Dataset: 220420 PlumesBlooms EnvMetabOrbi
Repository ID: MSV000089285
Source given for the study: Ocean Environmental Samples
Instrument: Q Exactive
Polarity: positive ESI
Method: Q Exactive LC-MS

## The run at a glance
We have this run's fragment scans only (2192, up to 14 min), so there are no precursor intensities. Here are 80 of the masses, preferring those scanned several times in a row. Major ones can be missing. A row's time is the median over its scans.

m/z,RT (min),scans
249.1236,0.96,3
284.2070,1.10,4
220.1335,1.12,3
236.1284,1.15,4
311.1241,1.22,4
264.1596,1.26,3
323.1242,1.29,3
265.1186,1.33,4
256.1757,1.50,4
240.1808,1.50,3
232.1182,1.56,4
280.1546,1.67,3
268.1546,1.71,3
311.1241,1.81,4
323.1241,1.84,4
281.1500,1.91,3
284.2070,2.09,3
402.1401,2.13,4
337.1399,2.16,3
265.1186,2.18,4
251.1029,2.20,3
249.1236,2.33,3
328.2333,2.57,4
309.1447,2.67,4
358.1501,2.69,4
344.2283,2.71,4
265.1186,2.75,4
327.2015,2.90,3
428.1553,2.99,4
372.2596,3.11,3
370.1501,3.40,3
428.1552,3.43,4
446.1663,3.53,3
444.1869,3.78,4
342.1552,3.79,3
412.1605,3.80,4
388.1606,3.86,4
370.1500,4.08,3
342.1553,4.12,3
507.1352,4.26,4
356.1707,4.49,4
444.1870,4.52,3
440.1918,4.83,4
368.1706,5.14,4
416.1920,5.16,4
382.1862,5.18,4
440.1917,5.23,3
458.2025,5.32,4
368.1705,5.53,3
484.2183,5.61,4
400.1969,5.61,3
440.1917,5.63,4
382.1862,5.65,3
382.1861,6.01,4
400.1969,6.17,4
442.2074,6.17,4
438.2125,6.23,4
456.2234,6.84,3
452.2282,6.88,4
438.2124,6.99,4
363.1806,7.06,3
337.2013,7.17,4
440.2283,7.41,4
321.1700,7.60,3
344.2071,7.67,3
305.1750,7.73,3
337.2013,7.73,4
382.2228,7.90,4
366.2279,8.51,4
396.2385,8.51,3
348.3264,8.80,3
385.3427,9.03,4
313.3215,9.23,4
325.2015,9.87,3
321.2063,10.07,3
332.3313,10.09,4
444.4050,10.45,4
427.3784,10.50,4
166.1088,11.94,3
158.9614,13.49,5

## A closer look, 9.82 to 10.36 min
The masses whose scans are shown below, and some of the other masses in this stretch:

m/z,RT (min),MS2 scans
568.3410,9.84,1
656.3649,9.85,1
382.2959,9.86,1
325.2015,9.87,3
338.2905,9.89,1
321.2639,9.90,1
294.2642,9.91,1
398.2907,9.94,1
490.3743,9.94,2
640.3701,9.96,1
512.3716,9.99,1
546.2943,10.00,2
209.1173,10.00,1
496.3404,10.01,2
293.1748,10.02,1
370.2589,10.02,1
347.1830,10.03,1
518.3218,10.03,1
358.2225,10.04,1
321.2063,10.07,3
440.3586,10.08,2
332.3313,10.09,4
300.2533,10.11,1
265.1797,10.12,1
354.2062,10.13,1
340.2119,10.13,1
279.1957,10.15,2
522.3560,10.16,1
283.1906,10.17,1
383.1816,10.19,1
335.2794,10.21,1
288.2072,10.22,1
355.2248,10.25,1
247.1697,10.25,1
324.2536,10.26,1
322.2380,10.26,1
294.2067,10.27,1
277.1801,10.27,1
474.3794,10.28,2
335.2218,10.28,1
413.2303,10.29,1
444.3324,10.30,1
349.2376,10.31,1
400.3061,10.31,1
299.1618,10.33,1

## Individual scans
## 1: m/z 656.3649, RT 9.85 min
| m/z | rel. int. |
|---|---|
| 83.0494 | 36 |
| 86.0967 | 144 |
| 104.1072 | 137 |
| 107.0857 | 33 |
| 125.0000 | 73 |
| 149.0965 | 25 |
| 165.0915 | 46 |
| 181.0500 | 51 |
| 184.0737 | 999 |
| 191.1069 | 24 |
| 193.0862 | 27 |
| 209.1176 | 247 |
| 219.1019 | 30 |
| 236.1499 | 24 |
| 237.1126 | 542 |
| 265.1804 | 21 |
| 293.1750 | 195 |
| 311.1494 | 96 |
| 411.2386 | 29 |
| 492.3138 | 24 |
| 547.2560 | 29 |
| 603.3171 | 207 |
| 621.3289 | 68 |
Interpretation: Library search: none. Formula candidates: C33H54NO12+ 0.75. Under C33H54NO12+: fragments: 621.3289 C33H49O11+, 603.3171 C33H47O10+, 311.1494 C16H23O6+, 293.1750 C17H25O4+, 237.1126 C13H17O4+, 209.1176 C12H17O3+, 181.0500 C9H9O4+, 165.0915 C10H13O2+.

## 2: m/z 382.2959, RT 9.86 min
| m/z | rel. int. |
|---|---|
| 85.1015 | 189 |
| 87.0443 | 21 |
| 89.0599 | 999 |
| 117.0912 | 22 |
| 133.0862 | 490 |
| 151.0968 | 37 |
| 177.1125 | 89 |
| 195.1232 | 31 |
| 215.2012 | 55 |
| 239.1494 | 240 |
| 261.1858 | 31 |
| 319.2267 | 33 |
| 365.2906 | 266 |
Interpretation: Likely formula C22H36O4 ([M+NH4]+, ion C22H40NO4+). Confidence 0.78.
Fragment ions:
  215.2012: C13H27O2+
  85.1015: C6H13+

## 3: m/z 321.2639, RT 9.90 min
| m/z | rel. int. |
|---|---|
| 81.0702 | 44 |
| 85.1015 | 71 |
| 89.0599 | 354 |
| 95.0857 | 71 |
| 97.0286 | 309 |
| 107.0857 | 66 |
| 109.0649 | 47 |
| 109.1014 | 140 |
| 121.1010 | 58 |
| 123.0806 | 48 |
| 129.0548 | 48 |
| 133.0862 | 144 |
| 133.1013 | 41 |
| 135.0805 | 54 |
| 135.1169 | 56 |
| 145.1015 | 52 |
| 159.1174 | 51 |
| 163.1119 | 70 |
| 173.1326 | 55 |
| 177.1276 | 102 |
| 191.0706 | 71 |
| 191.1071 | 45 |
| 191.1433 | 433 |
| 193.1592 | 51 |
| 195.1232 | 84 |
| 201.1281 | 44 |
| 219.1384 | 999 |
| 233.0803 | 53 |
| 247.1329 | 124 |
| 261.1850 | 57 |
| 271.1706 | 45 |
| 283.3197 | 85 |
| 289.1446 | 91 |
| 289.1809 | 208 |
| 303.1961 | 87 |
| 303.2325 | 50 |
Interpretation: The ion is C17H37O5+. This scan alone may not settle the call.

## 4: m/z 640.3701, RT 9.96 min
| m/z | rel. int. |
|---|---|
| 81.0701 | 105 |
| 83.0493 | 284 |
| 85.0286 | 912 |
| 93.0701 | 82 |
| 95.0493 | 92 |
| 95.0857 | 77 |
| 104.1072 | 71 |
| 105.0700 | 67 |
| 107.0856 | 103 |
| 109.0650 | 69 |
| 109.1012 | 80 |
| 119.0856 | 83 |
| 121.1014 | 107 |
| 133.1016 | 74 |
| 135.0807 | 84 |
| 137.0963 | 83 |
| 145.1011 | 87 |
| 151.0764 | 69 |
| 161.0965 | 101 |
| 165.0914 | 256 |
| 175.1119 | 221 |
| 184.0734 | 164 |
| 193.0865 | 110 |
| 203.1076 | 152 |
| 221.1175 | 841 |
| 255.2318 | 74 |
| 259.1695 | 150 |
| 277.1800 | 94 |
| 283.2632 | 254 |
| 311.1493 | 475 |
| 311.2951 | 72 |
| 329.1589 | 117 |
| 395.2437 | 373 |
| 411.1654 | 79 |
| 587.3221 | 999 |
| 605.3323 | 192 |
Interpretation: Likely formula C33H50O11 ([M+NH4]+, ion C33H54NO11+). Confidence 0.88.
Fragment ions:
  605.3323: C33H49O10+ (H2O + NH3 lost)
  587.3221: C33H47O9+ (2 H2O + NH3 lost)
  411.1654: C20H27O9+
  395.2437: C22H35O6+
  311.2951: C20H39O2+
  311.1493: C16H23O6+
  283.2632: C18H35O2+
  277.1800: C17H25O3+
  259.1695: C17H23O2+
  255.2318: C16H31O2+
  221.1175: C13H17O3+
  203.1076: C13H15O2+
  193.0865: C11H13O3+
  175.1119: C12H15O+
  165.0914: C10H13O2+
  161.0965: C11H13O+
  151.0764: C9H11O2+
  145.1011: C11H13+
  137.0963: C9H13O+
  135.0807: C9H11O+
  133.1016: C10H13+
  121.1014: C9H13+
  119.0856: C9H11+
  109.1012: C8H13+
  109.0650: C7H9O+
  107.0856: C8H11+
  105.0700: C8H9+
  95.0857: C7H11+
  95.0493: C6H7O+
  93.0701: C7H9+
  85.0286: C4H5O2+
  83.0493: C5H7O+
  81.0701: C6H9+

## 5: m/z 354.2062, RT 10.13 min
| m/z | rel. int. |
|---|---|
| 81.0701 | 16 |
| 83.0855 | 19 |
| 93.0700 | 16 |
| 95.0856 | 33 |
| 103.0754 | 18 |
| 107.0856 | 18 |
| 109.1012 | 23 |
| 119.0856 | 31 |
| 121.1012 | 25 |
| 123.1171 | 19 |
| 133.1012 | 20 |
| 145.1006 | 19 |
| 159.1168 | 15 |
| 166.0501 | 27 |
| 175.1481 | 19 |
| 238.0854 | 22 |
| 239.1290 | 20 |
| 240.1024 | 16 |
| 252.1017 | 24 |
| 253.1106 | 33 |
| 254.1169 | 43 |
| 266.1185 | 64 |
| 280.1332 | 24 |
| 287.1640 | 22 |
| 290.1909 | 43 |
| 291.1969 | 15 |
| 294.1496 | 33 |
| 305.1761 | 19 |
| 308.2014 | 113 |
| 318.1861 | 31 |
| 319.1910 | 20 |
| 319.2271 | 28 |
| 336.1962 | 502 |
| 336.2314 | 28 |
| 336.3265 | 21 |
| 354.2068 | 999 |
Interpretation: The ion is C22H28NO3+. Confidence 1.00.
Fragment ions:
  354.2068: precursor
  336.1962: C22H26NO2+ (H2O lost)
  318.1861: C22H24NO+ (2 H2O lost)
  308.2014: C21H26NO+ (CH2O2 lost)
  294.1496: C19H20NO2+ (C3H8O lost)
  290.1909: C21H24N+ (CH2O2 + H2O lost)
  287.1640: C18H23O3+ (C4H5N lost)
  280.1332: C18H18NO2+ (C4H10O lost)
  266.1185: C17H16NO2+ (C5H12O lost)
  252.1017: C16H14NO2+
  166.0501: C8H8NO3+
  121.1012: C9H13+
  119.0856: C9H11+
  109.1012: C8H13+
  95.0856: C7H11+

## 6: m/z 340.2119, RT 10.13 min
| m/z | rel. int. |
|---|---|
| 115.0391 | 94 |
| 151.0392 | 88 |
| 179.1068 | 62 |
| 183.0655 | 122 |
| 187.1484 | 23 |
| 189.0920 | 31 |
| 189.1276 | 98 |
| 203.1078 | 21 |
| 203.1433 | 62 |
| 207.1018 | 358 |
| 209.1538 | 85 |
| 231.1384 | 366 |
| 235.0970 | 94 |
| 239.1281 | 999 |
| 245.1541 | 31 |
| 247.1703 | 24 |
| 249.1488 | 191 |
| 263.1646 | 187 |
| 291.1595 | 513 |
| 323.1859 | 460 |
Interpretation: Likely formula C18H26O5 ([M+NH4]+, ion C18H30NO5+). Confidence 0.99.
Fragment ions:
  323.1859: C18H27O5+ (NH3 lost)
  291.1595: C17H23O4+
  263.1646: C16H23O3+ (C2H7NO2 lost)
  249.1488: C15H21O3+ (C3H9NO2 lost)
  239.1281: C13H19O4+
  231.1384: C15H19O2+
  209.1538: C13H21O2+
  207.1018: C12H15O3+
  203.1433: C14H19O+
  189.1276: C13H17O+
  183.0655: C9H11O4+
  179.1068: C11H15O2+
  151.0392: C8H7O3+
  115.0391: C5H7O3+

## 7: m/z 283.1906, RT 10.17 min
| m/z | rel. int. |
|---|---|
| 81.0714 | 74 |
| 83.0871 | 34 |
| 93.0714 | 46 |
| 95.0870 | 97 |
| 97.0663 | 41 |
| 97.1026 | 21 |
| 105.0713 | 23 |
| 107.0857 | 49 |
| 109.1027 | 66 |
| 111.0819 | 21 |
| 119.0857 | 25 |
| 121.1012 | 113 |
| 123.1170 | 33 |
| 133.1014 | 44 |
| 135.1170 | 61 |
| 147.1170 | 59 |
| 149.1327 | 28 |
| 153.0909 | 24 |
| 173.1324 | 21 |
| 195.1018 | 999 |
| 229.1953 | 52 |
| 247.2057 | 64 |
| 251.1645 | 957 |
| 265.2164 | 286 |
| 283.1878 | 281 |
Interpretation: Likely formula C16H26O4 ([M+H]+, ion C16H27O4+). Confidence 0.98.
Fragment ions:
  283.1878: precursor
  251.1645: C15H23O3+ (CH4O lost)
  195.1018: C11H15O3+ (C5H12O lost)
  147.1170: C11H15+
  135.1170: C10H15+
  133.1014: C10H13+
  121.1012: C9H13+
  107.0857: C8H11+

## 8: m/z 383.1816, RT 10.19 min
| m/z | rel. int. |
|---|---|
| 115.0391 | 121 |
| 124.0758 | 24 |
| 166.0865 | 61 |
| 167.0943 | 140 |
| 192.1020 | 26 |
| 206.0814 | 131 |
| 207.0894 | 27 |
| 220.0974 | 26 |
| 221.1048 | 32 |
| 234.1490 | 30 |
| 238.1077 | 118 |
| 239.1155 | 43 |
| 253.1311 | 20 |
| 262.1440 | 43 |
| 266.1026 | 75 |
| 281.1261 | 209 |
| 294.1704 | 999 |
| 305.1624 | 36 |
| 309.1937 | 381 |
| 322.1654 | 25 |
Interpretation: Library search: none. Formula candidates: C18H27N2O7+ 0.75. Under C18H27N2O7+: peaks explained: 294.1704 C16H24NO4+, 266.1026 C13H16NO5+, 262.1440 C15H20NO3+, 238.1077 C12H16NO4+, 206.0814 C11H12NO3+, 166.0865 C9H12NO2+, 115.0391 C5H7O3+.

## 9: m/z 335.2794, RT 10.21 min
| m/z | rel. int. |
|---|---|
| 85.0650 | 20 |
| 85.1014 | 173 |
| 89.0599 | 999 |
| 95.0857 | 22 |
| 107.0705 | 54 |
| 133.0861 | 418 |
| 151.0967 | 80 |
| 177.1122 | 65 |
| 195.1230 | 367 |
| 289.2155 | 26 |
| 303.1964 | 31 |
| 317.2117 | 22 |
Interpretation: Likely formula C18H38O5 ([M+H]+, ion C18H39O5+). Confidence 0.98. Class: Organooxygen compounds.
Fragment ions:
  195.1230: C8H19O5+
  151.0967: C6H15O4+
  107.0705: C4H11O3+
  85.1014: C6H13+

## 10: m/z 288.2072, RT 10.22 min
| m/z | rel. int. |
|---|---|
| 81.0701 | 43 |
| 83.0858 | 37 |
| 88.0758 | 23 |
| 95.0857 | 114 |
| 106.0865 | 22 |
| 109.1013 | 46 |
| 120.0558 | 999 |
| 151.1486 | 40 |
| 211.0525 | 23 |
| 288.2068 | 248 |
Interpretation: Likely formula C17H25N3O ([M+H]+, ion C17H26N3O+). Confidence 0.89. Class: Benzotriazoles.
Fragment ions:
  288.2068: precursor
  120.0558: C6H6N3+
  109.1013: C8H13+
  95.0857: C7H11+
  81.0701: C6H9+
Chance of each structure for C17H25N3O [M+H]+:
  0.29 1-(benzotriazol-1-yl)undecan-1-one, CCCCCCCCCCC(=O)n1nnc2ccccc21
  0.71 something else

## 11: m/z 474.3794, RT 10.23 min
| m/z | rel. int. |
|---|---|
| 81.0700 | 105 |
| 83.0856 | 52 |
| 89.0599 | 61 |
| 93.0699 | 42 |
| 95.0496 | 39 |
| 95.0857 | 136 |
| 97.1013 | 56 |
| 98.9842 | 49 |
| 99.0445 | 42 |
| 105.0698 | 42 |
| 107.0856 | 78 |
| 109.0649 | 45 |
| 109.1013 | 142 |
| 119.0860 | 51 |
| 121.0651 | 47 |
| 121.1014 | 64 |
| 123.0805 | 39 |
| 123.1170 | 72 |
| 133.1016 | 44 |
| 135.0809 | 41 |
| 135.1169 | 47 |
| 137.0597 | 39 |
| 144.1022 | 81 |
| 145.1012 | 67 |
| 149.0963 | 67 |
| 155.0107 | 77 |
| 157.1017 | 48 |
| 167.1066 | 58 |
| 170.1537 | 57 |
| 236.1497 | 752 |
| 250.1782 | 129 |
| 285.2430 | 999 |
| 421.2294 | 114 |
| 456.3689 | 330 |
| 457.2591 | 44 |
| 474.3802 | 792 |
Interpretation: [M+H]+ of LDGTS 16:0, C26H51NO6 (rule-based lipid annotation).
Fragment ions:
  474.3802: precursor
  456.3689: C26H50NO5+ (H2O lost)
  285.2430: C17H33O3+
  236.1497: C10H22NO5+
  170.1537: C10H20NO+
  167.1066: C10H15O2+
  157.1017: C12H13+
  149.0963: C10H13O+
  145.1012: C11H13+
  144.1022: C7H14NO2+
  135.1169: C10H15+
  135.0809: C9H11O+
  133.1016: C10H13+
  123.1170: C9H15+
  121.1014: C9H13+
  121.0651: C8H9O+
  119.0860: C9H11+
  109.1013: C8H13+
  109.0649: C7H9O+
  107.0856: C8H11+
  105.0698: C8H9+
  99.0445: C5H7O2+
  97.1013: C7H13+
  95.0857: C7H11+
  93.0699: C7H9+
  83.0856: C6H11+
  81.0700: C6H9+

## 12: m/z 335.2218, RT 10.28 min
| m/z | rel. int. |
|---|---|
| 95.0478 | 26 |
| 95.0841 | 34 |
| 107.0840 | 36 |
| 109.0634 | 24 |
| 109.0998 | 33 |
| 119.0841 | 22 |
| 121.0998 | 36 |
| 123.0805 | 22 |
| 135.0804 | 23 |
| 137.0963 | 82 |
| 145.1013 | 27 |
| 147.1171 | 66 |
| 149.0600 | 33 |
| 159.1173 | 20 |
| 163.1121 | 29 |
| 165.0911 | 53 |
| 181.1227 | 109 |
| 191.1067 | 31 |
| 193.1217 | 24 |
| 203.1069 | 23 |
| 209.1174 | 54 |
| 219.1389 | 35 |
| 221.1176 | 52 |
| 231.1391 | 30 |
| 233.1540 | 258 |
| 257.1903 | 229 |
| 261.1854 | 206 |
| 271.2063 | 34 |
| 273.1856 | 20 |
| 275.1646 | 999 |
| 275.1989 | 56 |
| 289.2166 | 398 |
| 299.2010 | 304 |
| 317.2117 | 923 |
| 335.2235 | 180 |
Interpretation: The ion is C20H31O4+. Confidence 1.00.
Fragment ions:
  335.2235: precursor
  317.2117: C20H29O3+ (H2O lost)
  299.2010: C20H27O2+ (2 H2O lost)
  289.2166: C19H29O2+ (CH2O2 lost)
  275.1646: C17H23O3+ (C3H8O lost)
  261.1854: C17H25O2+ (C3H6O2 lost)
  257.1903: C18H25O+ (C2H6O3 lost)
  233.1540: C15H21O2+
  221.1176: C13H17O3+
  209.1174: C12H17O3+
  181.1227: C11H17O2+
  165.0911: C10H13O2+
  147.1171: C11H15+
  137.0963: C9H13O+

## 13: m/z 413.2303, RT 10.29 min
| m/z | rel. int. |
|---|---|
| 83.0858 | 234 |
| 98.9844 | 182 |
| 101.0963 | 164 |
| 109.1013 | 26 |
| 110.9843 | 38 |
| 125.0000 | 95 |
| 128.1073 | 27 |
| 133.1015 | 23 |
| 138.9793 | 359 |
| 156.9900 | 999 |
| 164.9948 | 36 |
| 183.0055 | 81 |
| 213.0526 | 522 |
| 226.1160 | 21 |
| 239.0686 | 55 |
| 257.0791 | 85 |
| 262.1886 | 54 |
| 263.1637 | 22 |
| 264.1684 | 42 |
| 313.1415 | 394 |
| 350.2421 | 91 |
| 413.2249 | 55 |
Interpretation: Likely formula C18H37O8P ([M+H]+, ion C18H38O8P+). Confidence 0.95.
Fragment ions:
  313.1415: C12H26O7P+
  257.0791: C8H18O7P+
  239.0686: C8H16O6P+
  213.0526: C6H14O6P+
  183.0055: C4H8O6P+
  156.9900: C2H6O6P+
  138.9793: C2H4O5P+
  125.0000: C2H6O4P+
  101.0963: C6H13O+
  98.9844: H4O4P+
  83.0858: C6H11+
Chance of each structure for C18H37O8P [M+H]+:
  0.17 CCCCOCCOP(=O)(OCCOCCCC)OCC(=O)OCCCC (in silico)
  0.83 something else

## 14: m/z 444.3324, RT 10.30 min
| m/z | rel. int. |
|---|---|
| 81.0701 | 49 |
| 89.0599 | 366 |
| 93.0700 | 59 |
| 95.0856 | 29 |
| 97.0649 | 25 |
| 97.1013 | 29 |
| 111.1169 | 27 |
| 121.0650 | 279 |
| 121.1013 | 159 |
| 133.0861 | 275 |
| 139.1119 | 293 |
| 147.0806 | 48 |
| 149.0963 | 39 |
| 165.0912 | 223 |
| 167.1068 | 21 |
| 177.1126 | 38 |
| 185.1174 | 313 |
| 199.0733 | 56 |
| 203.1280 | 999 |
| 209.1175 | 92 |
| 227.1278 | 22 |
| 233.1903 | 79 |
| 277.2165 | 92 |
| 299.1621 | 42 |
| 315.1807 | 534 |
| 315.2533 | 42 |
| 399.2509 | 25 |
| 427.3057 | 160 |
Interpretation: Likely formula C24H42O6 ([M+NH4]+, ion C24H46NO6+). Confidence 0.89.
Fragment ions:
  427.3057: C24H43O6+ (NH3 lost)
  315.2533: C18H35O4+
  315.1807: C16H27O6+
  233.1903: C16H25O+
  209.1175: C12H17O3+
  203.1280: C10H19O4+
  185.1174: C10H17O3+
  165.0912: C10H13O2+
  147.0806: C10H11O+
  139.1119: C9H15O+
  121.1013: C9H13+
  121.0650: C8H9O+
  93.0700: C7H9+
  81.0701: C6H9+

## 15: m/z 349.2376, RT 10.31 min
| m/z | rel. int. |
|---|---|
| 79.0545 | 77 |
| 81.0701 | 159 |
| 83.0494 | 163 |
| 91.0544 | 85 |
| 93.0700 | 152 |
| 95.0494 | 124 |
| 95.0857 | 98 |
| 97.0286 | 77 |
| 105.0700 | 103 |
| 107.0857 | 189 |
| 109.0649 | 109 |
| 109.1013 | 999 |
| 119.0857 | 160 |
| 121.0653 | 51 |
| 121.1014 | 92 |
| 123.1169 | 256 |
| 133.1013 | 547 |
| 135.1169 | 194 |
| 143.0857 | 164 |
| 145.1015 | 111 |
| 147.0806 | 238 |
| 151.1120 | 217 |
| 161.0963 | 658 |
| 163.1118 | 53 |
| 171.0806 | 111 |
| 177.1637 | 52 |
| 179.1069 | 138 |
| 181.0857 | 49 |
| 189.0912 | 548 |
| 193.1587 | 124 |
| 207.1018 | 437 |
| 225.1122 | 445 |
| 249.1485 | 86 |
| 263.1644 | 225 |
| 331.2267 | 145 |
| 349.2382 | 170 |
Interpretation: The ion is C21H33O4+. Confidence 1.00.
Fragment ions:
  349.2382: precursor
  331.2267: C21H31O3+ (H2O lost)
  263.1644: C16H23O3+ (C5H10O lost)
  249.1485: C15H21O3+
  225.1122: C12H17O4+
  207.1018: C12H15O3+
  193.1587: C13H21O+
  189.0912: C12H13O2+
  181.0857: C10H13O3+
  179.1069: C11H15O2+
  177.1637: C13H21+
  171.0806: C12H11O+
  163.1118: C11H15O+
  161.0963: C11H13O+
  151.1120: C10H15O+
  147.0806: C10H11O+
  145.1015: C11H13+
  143.0857: C11H11+
  135.1169: C10H15+
  133.1013: C10H13+
  123.1169: C9H15+
  121.1014: C9H13+
  121.0653: C8H9O+
  119.0857: C9H11+
  109.1013: C8H13+
  109.0649: C7H9O+
  107.0857: C8H11+
  105.0700: C8H9+
  97.0286: C5H5O2+
  95.0857: C7H11+
  95.0494: C6H7O+
  93.0700: C7H9+
  91.0544: C7H7+
  83.0494: C5H7O+
  81.0701: C6H9+
  79.0545: C6H7+

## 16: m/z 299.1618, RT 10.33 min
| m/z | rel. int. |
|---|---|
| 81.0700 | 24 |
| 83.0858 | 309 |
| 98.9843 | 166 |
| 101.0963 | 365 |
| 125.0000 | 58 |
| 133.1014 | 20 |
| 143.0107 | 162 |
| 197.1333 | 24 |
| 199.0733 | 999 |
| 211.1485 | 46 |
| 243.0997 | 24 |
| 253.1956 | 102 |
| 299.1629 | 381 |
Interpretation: Tentative: Bis(2-butoxyethyl) hydrogen phosphate (C12H27O6P, [M+H]+), CCCCOCCOP(=O)(O)OCCOCCCC, or a close isomer.
Fragment ions:
  299.1629: precursor
  243.0997: C8H20O6P+ (C4H8 lost)
  199.0733: C6H16O5P+
  143.0107: C2H8O5P+
  101.0963: C6H13O+
  98.9843: H4O4P+
  83.0858: C6H11+

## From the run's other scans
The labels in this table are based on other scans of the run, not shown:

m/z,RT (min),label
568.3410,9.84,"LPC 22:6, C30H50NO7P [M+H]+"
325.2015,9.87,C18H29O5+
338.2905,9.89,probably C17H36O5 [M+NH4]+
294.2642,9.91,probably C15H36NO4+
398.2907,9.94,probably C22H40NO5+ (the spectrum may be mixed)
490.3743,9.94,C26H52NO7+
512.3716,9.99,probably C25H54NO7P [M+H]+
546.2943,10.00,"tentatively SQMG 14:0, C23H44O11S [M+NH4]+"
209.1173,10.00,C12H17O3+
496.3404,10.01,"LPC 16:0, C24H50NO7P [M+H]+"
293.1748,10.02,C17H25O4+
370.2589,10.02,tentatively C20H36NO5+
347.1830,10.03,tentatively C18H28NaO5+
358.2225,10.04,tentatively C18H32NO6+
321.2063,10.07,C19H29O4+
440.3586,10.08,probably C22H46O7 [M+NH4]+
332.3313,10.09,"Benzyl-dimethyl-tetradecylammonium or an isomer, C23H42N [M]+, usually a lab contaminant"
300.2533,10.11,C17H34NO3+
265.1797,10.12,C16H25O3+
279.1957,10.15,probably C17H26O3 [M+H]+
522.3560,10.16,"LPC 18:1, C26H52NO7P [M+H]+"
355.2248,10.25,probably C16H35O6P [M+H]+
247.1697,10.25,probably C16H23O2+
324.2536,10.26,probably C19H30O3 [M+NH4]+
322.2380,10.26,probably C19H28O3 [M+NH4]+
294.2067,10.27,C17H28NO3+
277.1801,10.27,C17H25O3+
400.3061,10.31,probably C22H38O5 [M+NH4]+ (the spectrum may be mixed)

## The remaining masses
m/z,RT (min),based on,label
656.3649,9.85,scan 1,unassigned
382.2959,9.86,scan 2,probably C22H36O4 [M+NH4]+
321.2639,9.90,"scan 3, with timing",probably [M+H]+ of the molecule that gives 338.2905 (C17H36O5)
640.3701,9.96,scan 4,probably C33H50O11 [M+NH4]+
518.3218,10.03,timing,probably [M+Na]+ of the molecule that gives 496.3404 (LPC 16:0)
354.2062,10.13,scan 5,C22H28NO3+
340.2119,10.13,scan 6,probably C18H26O5 [M+NH4]+
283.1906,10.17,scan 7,probably C16H26O4 [M+H]+
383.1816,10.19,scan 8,unassigned
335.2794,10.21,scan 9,probably C18H38O5 [M+H]+
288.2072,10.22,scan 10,probably C17H25N3O [M+H]+
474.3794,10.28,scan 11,"LDGTS 16:0, C26H51NO6 [M+H]+"
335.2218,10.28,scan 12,C20H31O4+
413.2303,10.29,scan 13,probably C18H37O8P [M+H]+
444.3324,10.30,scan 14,probably C24H42O6 [M+NH4]+
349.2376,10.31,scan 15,C21H33O4+
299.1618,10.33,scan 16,"tentatively Bis(2-butoxyethyl) hydrogen phosphate or an isomer, C12H27O6P [M+H]+, usually a lab contaminant"

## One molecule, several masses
- At 9.89 min, 2 masses probably come from one molecule, C17H36O5: 338.2905 [M+NH4]+ and 321.2639 [M+H]+.
- At 10.01 min, 2 masses probably come from one molecule, LPC 16:0 (C24H50NO7P): 496.3404 [M+H]+ and 518.3218 [M+Na]+.